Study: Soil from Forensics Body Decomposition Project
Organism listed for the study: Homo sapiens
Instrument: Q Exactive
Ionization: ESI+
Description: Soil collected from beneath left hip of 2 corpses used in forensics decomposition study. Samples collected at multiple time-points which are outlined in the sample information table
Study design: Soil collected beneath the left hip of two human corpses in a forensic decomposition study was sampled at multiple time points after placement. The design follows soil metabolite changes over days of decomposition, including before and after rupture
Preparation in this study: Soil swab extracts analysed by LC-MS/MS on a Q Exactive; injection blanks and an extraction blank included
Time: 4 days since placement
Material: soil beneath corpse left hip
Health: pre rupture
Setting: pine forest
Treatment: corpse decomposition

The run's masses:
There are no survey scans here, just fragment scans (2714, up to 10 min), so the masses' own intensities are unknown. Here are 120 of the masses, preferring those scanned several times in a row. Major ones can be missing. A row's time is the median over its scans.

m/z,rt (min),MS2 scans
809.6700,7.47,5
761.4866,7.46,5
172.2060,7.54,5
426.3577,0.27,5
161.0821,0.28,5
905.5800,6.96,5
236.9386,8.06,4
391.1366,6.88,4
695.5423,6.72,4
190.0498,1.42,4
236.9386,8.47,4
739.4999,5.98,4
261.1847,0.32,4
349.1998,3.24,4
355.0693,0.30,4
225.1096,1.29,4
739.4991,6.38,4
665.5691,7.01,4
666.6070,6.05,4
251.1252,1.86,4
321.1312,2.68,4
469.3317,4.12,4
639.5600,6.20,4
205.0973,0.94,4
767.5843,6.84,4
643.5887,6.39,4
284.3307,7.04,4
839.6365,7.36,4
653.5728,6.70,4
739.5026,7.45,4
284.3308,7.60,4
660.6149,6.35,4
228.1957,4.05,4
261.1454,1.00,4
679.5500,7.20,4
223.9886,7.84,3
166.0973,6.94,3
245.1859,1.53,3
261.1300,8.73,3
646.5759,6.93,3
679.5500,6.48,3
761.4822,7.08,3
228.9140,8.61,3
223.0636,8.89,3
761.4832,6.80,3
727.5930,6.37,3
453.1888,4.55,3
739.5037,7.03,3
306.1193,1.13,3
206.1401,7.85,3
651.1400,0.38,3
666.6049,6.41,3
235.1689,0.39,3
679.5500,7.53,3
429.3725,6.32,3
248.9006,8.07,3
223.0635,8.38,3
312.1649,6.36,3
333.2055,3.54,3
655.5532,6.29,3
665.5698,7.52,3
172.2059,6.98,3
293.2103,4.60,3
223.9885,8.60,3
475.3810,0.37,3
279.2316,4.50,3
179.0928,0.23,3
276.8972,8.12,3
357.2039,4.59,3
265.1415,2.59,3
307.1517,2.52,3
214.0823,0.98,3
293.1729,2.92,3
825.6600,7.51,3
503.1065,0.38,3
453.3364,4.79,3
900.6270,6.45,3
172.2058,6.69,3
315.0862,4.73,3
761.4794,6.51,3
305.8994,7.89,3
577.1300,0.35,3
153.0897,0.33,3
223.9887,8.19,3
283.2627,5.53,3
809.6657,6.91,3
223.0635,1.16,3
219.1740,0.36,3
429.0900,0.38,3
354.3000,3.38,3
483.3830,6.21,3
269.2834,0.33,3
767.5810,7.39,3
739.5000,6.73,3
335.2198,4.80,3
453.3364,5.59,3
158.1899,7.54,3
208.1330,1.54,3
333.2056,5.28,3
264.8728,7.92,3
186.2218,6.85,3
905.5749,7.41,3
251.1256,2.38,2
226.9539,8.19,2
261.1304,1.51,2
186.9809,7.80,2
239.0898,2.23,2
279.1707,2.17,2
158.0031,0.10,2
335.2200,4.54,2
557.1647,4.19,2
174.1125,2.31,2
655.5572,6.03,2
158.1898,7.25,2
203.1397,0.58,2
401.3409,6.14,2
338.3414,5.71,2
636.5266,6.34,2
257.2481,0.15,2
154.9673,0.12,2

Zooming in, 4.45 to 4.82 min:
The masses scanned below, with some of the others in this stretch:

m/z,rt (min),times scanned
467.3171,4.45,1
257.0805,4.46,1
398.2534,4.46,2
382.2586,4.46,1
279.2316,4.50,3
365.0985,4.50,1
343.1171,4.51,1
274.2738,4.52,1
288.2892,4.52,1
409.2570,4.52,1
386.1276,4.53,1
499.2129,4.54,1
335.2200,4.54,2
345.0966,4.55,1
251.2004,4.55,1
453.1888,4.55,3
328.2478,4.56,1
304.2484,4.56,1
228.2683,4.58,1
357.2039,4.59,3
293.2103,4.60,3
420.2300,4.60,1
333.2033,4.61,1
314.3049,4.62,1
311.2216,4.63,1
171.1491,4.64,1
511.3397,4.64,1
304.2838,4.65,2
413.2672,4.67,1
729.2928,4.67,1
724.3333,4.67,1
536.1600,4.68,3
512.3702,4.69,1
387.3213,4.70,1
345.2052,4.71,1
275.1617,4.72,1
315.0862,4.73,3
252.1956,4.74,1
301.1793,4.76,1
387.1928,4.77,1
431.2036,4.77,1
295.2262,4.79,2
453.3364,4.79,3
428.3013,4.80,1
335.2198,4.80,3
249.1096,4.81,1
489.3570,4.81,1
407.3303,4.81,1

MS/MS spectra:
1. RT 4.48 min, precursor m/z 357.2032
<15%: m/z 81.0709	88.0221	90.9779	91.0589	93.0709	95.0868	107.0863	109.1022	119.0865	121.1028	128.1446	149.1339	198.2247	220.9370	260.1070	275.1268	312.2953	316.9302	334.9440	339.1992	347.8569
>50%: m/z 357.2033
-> Best ion formula, uncertain: C20H30NaO4+.

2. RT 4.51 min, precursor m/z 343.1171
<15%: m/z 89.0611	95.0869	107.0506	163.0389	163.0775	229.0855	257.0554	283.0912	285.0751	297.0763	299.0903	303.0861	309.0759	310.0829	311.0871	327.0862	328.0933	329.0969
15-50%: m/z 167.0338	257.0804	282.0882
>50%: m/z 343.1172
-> Ion C19H19O6+, likely [M+H]+ of C19H18O6; structure open.
Peak assignments:
- 163.0389 = C9H7O3+
- 167.0338 = C8H7O4+
- 229.0855 = C14H13O3+
- 257.0804 = C15H13O4+
- 282.0882 = C17H14O4+•
- 285.0751 = C16H13O5+
- 297.0763 = C17H13O5+
- 303.0861 = C16H15O6+
- 309.0759 = C18H13O5+
- 310.0829 = C18H14O5+•
- 327.0862 = C18H15O6+
- 328.0933 = C18H16O6+•
- 343.1172 = C19H19O6+ (precursor)
Structure candidates for C19H18O6 [M+H]+, most likely first:
- 0.22 Scutellarein tetramethyl ether, COc1ccc(-c2cc(=O)c3c(OC)c(OC)c(OC)cc3o2)cc1
- 0.04 COc1cc(OC)c2c(=O)cc(-c3ccc(OC)c(OC)c3)oc2c1
- 0.74 not listed

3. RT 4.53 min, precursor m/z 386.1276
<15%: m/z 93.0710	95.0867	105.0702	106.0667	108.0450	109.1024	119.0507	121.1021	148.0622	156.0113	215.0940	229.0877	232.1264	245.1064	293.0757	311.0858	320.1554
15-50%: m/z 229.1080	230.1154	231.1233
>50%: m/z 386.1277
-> Ion C18H20N5O3S+, likely [M+H]+ of C18H19N5O3S; structure open.
Peak assignments:
- 105.0702 = C8H9+
- 108.0450 = C6H6NO+
- 148.0622 = C6H6N5+
- 156.0113 = C6H6NO2S+
- 229.1080 = C12H13N4O+
- 293.0757 = C17H13N2OS+
- 311.0858 = C17H15N2O2S+
- 386.1277 = C18H20N5O3S+ (precursor)

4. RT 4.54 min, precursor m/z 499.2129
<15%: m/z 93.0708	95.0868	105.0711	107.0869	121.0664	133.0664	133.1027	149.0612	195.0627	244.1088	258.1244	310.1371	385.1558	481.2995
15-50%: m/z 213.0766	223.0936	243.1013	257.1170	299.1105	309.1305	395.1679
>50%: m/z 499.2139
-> Ion C22H36NaO11+, likely [M+Na]+ of C22H36O11; structure open. This scan alone may not settle the call.
Peak assignments:
- 93.0708 = C7H9+
- 195.0627 = C8H12NaO4+
- 213.0766 = C10H13O5+
- 223.0936 = C10H16NaO4+
- 243.1013 = C15H15O3+
- 244.1088 = C15H16O3+•
- 257.1170 = C16H17O3+
- 258.1244 = C16H18O3+•
- 299.1105 = C12H20NaO7+
- 309.1305 = C14H22NaO6+
- 395.1679 = C18H28NaO8+
- 499.2139 = C22H36NaO11+ (precursor)
Structure candidates for C22H36O11 [M+Na]+, most likely first:
- 0.16 CCOC(=O)CC(C)OC(=O)CC(C)OC(=O)CC(C)OC(=O)CC(C)OC(=O)CC(C)O (in silico)
- 0.84 not listed

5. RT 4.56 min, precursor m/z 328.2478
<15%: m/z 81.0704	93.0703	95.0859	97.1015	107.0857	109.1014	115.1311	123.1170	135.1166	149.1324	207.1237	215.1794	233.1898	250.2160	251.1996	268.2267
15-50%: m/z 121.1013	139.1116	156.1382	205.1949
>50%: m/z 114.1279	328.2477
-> Composition C18H34NO4+; not identified further.
Peak assignments:
- 81.0704 = C6H9+
- 93.0703 = C7H9+
- 95.0859 = C7H11+
- 97.1015 = C7H13+
- 107.0857 = C8H11+
- 109.1014 = C8H13+
- 114.1279 = C7H16N+
- 123.1170 = C9H15+
- 135.1166 = C10H15+
- 139.1116 = C9H15O+
- 149.1324 = C11H17+
- 156.1382 = C9H18NO+
- 205.1949 = C15H25+
- 215.1794 = C16H23+
- 233.1898 = C16H25O+
- 250.2160 = C16H28NO+
- 268.2267 = C16H30NO2+
- 328.2477 = C18H34NO4+ (precursor)

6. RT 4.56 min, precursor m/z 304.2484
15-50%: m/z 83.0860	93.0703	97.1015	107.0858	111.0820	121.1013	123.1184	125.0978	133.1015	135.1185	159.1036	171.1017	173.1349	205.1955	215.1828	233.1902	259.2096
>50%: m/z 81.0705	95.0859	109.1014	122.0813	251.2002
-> Composition C16H34NO4+; not identified further.
Peak assignments:
- 81.0705 = C6H9+
- 83.0860 = C6H11+
- 93.0703 = C7H9+
- 95.0859 = C7H11+
- 97.1015 = C7H13+
- 107.0858 = C8H11+
- 109.1014 = C8H13+
- 133.1015 = C10H13+
- 205.1955 = C15H25+
- 233.1902 = C16H25O+
- 251.2002 = C16H27O2+

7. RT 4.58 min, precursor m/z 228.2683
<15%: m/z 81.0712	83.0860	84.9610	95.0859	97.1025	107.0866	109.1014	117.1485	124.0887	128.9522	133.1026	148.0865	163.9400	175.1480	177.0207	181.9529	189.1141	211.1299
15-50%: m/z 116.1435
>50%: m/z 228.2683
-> Composition C15H34N+; not identified further. This scan alone may not settle the call.
Peak assignments:
- 83.0860 = C6H11+
- 116.1435 = C7H18N+
- 228.2683 = C15H34N+ (precursor)

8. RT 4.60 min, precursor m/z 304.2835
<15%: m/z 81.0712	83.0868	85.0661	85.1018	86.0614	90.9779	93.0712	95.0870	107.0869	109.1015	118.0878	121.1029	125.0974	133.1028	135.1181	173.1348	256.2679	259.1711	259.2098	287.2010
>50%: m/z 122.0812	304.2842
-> Best ion formula, uncertain: C17H38NO3+. This scan alone may not settle the call.
Peak assignments:
- 85.1018 = C6H13+
- 109.1015 = C8H13+
- 122.0812 = C4H12NO3+
- 304.2842 = C17H38NO3+ (precursor)

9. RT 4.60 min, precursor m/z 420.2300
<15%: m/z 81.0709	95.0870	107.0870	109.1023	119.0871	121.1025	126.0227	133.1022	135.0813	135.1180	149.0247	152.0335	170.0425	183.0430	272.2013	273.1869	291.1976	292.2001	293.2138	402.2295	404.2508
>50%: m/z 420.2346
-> By mass alone: 135.0813 C9H11O+. No confident formula. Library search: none.

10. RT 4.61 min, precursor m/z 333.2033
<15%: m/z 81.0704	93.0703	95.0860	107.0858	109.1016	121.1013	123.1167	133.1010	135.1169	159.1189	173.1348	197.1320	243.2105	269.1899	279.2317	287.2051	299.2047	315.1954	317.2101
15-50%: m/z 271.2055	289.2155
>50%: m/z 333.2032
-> Composition C18H30NaO4+; not identified further. This scan alone may not settle the call.

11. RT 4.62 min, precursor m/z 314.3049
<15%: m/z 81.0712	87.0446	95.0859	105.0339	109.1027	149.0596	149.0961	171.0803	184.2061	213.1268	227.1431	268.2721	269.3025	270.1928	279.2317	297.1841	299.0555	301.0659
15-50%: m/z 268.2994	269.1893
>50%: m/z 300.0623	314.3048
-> Best ion formula, uncertain: C19H40NO2+.

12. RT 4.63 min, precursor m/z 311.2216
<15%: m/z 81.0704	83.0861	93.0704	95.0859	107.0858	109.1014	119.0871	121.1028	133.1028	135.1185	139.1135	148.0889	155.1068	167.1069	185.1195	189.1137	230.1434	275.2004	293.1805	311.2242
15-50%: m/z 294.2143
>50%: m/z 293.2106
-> Ion C18H31O4+, likely [M+H]+ of C18H30O4; structure open.
Peak assignments:
- 81.0704 = C6H9+
- 83.0861 = C6H11+
- 93.0704 = C7H9+
- 95.0859 = C7H11+
- 107.0858 = C8H11+
- 109.1014 = C8H13+
- 155.1068 = C9H15O2+
- 167.1069 = C10H15O2+
- 275.2004 = C18H27O2+
- 293.2106 = C18H29O3+
- 311.2242 = C18H31O4+ (precursor)

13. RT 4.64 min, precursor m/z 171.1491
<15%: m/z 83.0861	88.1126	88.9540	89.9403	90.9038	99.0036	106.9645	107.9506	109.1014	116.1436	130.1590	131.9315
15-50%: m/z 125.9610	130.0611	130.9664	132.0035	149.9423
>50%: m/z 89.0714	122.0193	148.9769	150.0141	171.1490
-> Best ion formula, uncertain: C9H19N2O+. This spectrum alone may not be enough to confirm it. Much of the strong signal is not assigned to this ion.

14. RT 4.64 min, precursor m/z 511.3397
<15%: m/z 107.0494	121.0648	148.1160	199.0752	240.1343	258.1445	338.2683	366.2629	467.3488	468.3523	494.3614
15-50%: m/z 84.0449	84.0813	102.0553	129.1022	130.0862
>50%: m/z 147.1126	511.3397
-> By mass alone: 147.1126 C6H15N2O2+, 130.0862 C6H12NO2+, 129.1022 C6H13N2O+, 121.0648 C8H9O+, 102.0553 C4H8NO2+, 84.0813 C5H10N+, 84.0449 C4H6NO+. Possible markers: 84.0813 (lysine or pipecolate immonium), 84.0449 (glutamate or glutamine fragment). No confident formula. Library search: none.

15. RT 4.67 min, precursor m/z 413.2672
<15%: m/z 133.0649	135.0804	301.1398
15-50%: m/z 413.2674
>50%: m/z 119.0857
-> Tentatively 7alpha-hydroxy-3-oxo-5beta-cholan-24-oate, CC(CCC(=O)O)C1CCC2C3C(O)CC4CC(=O)CCC4(C)C3CCC12C or a related isomer (C24H38O4, [M+Na]+).
Peak assignments:
- 119.0857 = C9H11+
- 135.0804 = C9H11O+
- 413.2674 = C24H38NaO4+ (precursor)
Structure candidates for C24H38O4 [M+Na]+, most likely first:
- 0.26 7alpha-hydroxy-3-oxo-5beta-cholan-24-oate, CC(CCC(=O)O)C1CCC2C3C(O)CC4CC(=O)CCC4(C)C3CCC12C
- 0.17 CC(CCC(=O)O)C1CCC2C3CC(=O)C4CC(O)CCC4(C)C3CCC12C
- 0.13 Apocholic acid, CC(CCC(=O)O)C1CCC2=C3CCC4CC(O)CCC4(C)C3CC(O)C21C
- 0.07 3beta-Hydroxy-11-oxo-5beta-cholan-24-oic Acid, CC(CCC(=O)O)C1CCC2C3CCC4CC(O)CCC4(C)C3C(=O)CC12C
- 0.37 not listed

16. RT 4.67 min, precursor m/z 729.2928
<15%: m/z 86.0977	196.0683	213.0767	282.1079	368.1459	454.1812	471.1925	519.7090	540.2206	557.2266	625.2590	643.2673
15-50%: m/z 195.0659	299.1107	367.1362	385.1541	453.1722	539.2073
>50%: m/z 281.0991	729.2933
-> Ion C32H50NaO17+, likely [M+Na]+ of C32H50O17; structure open. Likely class: Carboxylic acids and derivatives.
Peak assignments:
- 195.0659 = C10H11O4+
- 213.0767 = C10H13O5+
- 281.0991 = C12H18NaO6+
- 299.1107 = C12H20NaO7+
- 367.1362 = C16H24NaO8+
- 453.1722 = C20H30NaO10+
- 729.2933 = C32H50NaO17+ (precursor)
Structure candidates for C32H50O17 [M+Na]+, most likely first:
- 0.23 CC(O)CC(=O)OC(C)CC(=O)OC(C)CC(=O)OC(C)CC(=O)OC(C)CC(=O)OC(C)CC(=O)OC(C)CC(=O)OC(C)CC(=O)O (in silico)
- 0.77 not listed

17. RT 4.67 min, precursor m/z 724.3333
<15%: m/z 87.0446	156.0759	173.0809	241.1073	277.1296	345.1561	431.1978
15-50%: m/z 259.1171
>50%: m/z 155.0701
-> Ion C32H54NO17+, likely [M+NH4]+ of C32H50O17; structure open. Likely class: Carboxylic acids and derivatives.
Peak assignments:
- 87.0446 = C4H7O2+
- 155.0701 = C8H11O3+
- 173.0809 = C8H13O4+
- 241.1073 = C12H17O5+
- 259.1171 = C12H19O6+
- 277.1296 = C12H21O7+
- 345.1561 = C16H25O8+
Structure candidates for C32H50O17 [M+NH4]+, most likely first:
- 0.24 CC(O)CC(=O)OC(C)CC(=O)OC(C)CC(=O)OC(C)CC(=O)OC(C)CC(=O)OC(C)CC(=O)OC(C)CC(=O)OC(C)CC(=O)O (in silico)
- 0.76 not listed

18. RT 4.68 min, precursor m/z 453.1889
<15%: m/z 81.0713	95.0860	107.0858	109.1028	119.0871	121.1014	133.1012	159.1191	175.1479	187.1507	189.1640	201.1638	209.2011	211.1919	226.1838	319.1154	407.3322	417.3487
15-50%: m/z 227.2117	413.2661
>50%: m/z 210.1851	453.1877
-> By mass alone: 133.1012 C10H13+, 107.0858 C8H11+, 95.0860 C7H11+. No confident formula. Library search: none.

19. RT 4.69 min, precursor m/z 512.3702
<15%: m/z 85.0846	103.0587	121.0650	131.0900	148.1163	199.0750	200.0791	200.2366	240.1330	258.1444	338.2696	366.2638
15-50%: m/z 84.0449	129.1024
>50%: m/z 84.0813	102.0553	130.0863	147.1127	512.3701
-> Ion C27H50N3O6+, likely [M+H]+ of C27H49N3O6; structure open.
Peak assignments:
- 84.0449 = C4H6NO+
- 84.0813 = C5H10N+
- 102.0553 = C4H8NO2+
- 129.1024 = C6H13N2O+
- 130.0863 = C6H12NO2+
- 147.1127 = C6H15N2O2+
- 199.0750 = C13H11O2+
- 258.1444 = C11H20N3O4+
- 366.2638 = C21H36NO4+
- 512.3701 = C27H50N3O6+ (precursor)
Structure candidates for C27H49N3O6 [M+H]+, most likely first:
- 0.11 CCCCCCC=CCCCCCCCC(=O)NC(CCC(=O)O)C(=O)NC(CCCCN)C(=O)O (in silico)
- 0.89 not listed

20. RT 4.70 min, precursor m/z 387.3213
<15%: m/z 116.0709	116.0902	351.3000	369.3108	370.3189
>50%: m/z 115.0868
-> Tentatively 3-hydroxyhexadecanoyl ornithine, CCCCCCCCCCCCCC(O)CC(=O)NC(CCCN)C(=O)O or a related isomer (C21H42N2O4, [M+H]+).
Peak assignments:
- 115.0868 = C5H11N2O+
- 116.0709 = C5H10NO2+
- 351.3000 = C21H39N2O2+
- 369.3108 = C21H41N2O3+

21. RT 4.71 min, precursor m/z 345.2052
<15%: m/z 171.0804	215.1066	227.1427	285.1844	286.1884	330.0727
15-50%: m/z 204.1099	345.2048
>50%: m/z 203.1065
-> Ion C21H29O4+, likely [M+H]+ of C21H28O4; structure open.
Peak assignments:
- 171.0804 = C12H11O+
- 203.1065 = C13H15O2+
- 215.1066 = C14H15O2+
- 227.1427 = C16H19O+
- 285.1844 = C19H25O2+
- 345.2048 = C21H29O4+ (precursor)
Structure candidates for C21H28O4 [M+H]+, most likely first:
- 0.38 Methyl 15-hydroxy-7-oxodehydroabietate, COC(=O)C1(C)CCCC2(C)c3ccc(C(C)(C)O)cc3C(=O)CC12
- 0.27 COC(=O)C1(C)CCCC2(C)c3cc(OC)c(C(C)=O)cc3CCC12
- 0.05 COC(=O)C1(C)CCCC2(C)c3cc(O)c(C(C)C)cc3C(=O)CC12
- 0.30 not listed

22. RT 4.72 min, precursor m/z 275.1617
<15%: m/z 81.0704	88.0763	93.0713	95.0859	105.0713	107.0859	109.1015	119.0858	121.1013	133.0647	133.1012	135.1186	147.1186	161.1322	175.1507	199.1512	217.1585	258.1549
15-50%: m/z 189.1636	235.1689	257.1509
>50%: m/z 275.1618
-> Ion C15H24NaO3+, likely [M+Na]+ of C15H24O3; structure open.
Peak assignments:
- 81.0704 = C6H9+
- 95.0859 = C7H11+
- 107.0859 = C8H11+
- 109.1015 = C8H13+
- 119.0858 = C9H11+
- 133.0647 = C9H9O+
- 133.1012 = C10H13+
- 161.1322 = C12H17+
- 189.1636 = C14H21+
- 217.1585 = C15H21O+
- 235.1689 = C15H23O2+
- 257.1509 = C15H22NaO2+
- 275.1618 = C15H24NaO3+ (precursor)

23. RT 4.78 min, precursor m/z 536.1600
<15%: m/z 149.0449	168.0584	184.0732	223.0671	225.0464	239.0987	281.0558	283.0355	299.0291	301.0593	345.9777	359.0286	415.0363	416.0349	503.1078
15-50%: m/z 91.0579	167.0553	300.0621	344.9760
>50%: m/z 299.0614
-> Reads as siloxane background ion.

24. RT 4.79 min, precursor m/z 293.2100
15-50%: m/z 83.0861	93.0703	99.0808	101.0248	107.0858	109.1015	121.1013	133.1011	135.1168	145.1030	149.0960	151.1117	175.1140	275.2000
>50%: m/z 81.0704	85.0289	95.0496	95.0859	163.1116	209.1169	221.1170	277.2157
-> Appears at about the same time as scan 12, and the two masses fit one molecule, C18H30O4, as [M+H]+ there and [M+H-H2O]+ here. From this scan alone: Neutral losses: H2O to 275.2000. Formula candidates: C18H29O3+, score 0.86. If C18H29O3+: assigned product ions: 275.2000 C18H27O2+, 221.1170 C13H17O3+, 209.1169 C12H17O3+, 163.1116 C11H15O+, 151.1117 C10H15O+, 149.0960 C10H13O+, 135.1168 C10H15+, 133.1011 C10H13+, 109.1015 C8H13+, 107.0858 C8H11+, 99.0808 C6H11O+, 95.0859 C7H11+, 95.0496 C6H7O+, 93.0703 C7H9+, 85.0289 C4H5O2+, 83.0861 C6H11+, 81.0704 C6H9+. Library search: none. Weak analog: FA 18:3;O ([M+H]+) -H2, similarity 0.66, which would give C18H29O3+.

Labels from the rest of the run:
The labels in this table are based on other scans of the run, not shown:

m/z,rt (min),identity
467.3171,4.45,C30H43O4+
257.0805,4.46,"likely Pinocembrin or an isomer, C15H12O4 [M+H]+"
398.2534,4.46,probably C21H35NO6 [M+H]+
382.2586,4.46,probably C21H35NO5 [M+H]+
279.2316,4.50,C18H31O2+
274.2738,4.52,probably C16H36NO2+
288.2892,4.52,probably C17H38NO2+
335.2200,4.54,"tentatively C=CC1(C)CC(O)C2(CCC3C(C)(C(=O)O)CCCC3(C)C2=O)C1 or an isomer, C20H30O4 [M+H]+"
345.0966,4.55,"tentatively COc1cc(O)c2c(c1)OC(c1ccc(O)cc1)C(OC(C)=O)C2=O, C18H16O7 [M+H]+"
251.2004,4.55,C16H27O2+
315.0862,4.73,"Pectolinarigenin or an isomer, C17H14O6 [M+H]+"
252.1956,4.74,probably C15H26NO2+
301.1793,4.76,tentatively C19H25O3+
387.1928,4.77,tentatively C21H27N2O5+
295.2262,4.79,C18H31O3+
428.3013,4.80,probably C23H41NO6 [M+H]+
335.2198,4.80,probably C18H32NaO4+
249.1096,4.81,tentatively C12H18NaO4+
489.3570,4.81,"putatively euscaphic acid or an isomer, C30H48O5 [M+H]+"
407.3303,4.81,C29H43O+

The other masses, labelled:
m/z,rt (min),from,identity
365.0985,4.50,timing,probably [M+Na]+ of the molecule that gives 343.1171 (C19H18O6)
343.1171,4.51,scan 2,probably C19H18O6 [M+H]+
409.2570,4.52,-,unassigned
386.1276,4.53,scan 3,probably C18H19N5O3S [M+H]+
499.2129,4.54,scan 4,probably C22H36O11 [M+Na]+
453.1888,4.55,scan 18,unassigned
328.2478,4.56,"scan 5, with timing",probably [M+NH4]+ of the molecule that gives 311.2216 (C18H30O4)
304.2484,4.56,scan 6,C16H34NO4+
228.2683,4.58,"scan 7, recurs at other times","probably C15H34N+ (perhaps background, or a peak's tail)"
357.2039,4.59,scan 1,tentatively C20H30NaO4+
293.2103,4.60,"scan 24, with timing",probably [M+H-H2O]+ of the molecule that gives 311.2216 (C18H30O4)
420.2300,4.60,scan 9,unassigned
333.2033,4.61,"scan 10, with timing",probably [M+Na]+ of the molecule that gives 311.2216 (C18H30O4)
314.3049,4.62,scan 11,tentatively C19H40NO2+
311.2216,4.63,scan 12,probably C18H30O4 [M+H]+
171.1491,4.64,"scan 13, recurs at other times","tentatively C9H19N2O+ (the spectrum may be mixed) (perhaps background, or a peak's tail)"
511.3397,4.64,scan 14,unassigned
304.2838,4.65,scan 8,tentatively C17H38NO3+
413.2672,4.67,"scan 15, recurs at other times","tentatively 7alpha-hydroxy-3-oxo-5beta-cholan-24-oate or an isomer, C24H38O4 [M+Na]+ (perhaps background, or a peak's tail)"
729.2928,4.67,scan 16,probably C32H50O17 [M+Na]+
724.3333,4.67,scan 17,probably C32H50O17 [M+NH4]+
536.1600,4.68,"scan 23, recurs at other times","probably a siloxane background ion (perhaps background, or a peak's tail)"
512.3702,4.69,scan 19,probably C27H49N3O6 [M+H]+
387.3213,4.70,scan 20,"tentatively 3-hydroxyhexadecanoyl ornithine or an isomer, C21H42N2O4 [M+H]+"
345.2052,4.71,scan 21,probably C21H28O4 [M+H]+
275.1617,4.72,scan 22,probably C15H24O3 [M+Na]+
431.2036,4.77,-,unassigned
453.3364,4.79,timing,probably [M+H-2H2O]+ of the molecule that gives 489.3570 (putatively euscaphic acid or an isomer)

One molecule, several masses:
- At 4.51 min, 2 masses probably come from one molecule, C19H18O6: 343.1171 [M+H]+ and 365.0985 [M+Na]+.
- At 4.63 min, 4 masses probably come from one molecule, C18H30O4: 311.2216 [M+H]+, 333.2033 [M+Na]+, 328.2478 [M+NH4]+ and 293.2103 [M+H-H2O]+.
- At 4.81 min, 2 masses probably come from one molecule, putatively euscaphic acid or an isomer (C30H48O5): 489.3570 [M+H]+ and 453.3364 [M+H-2H2O]+.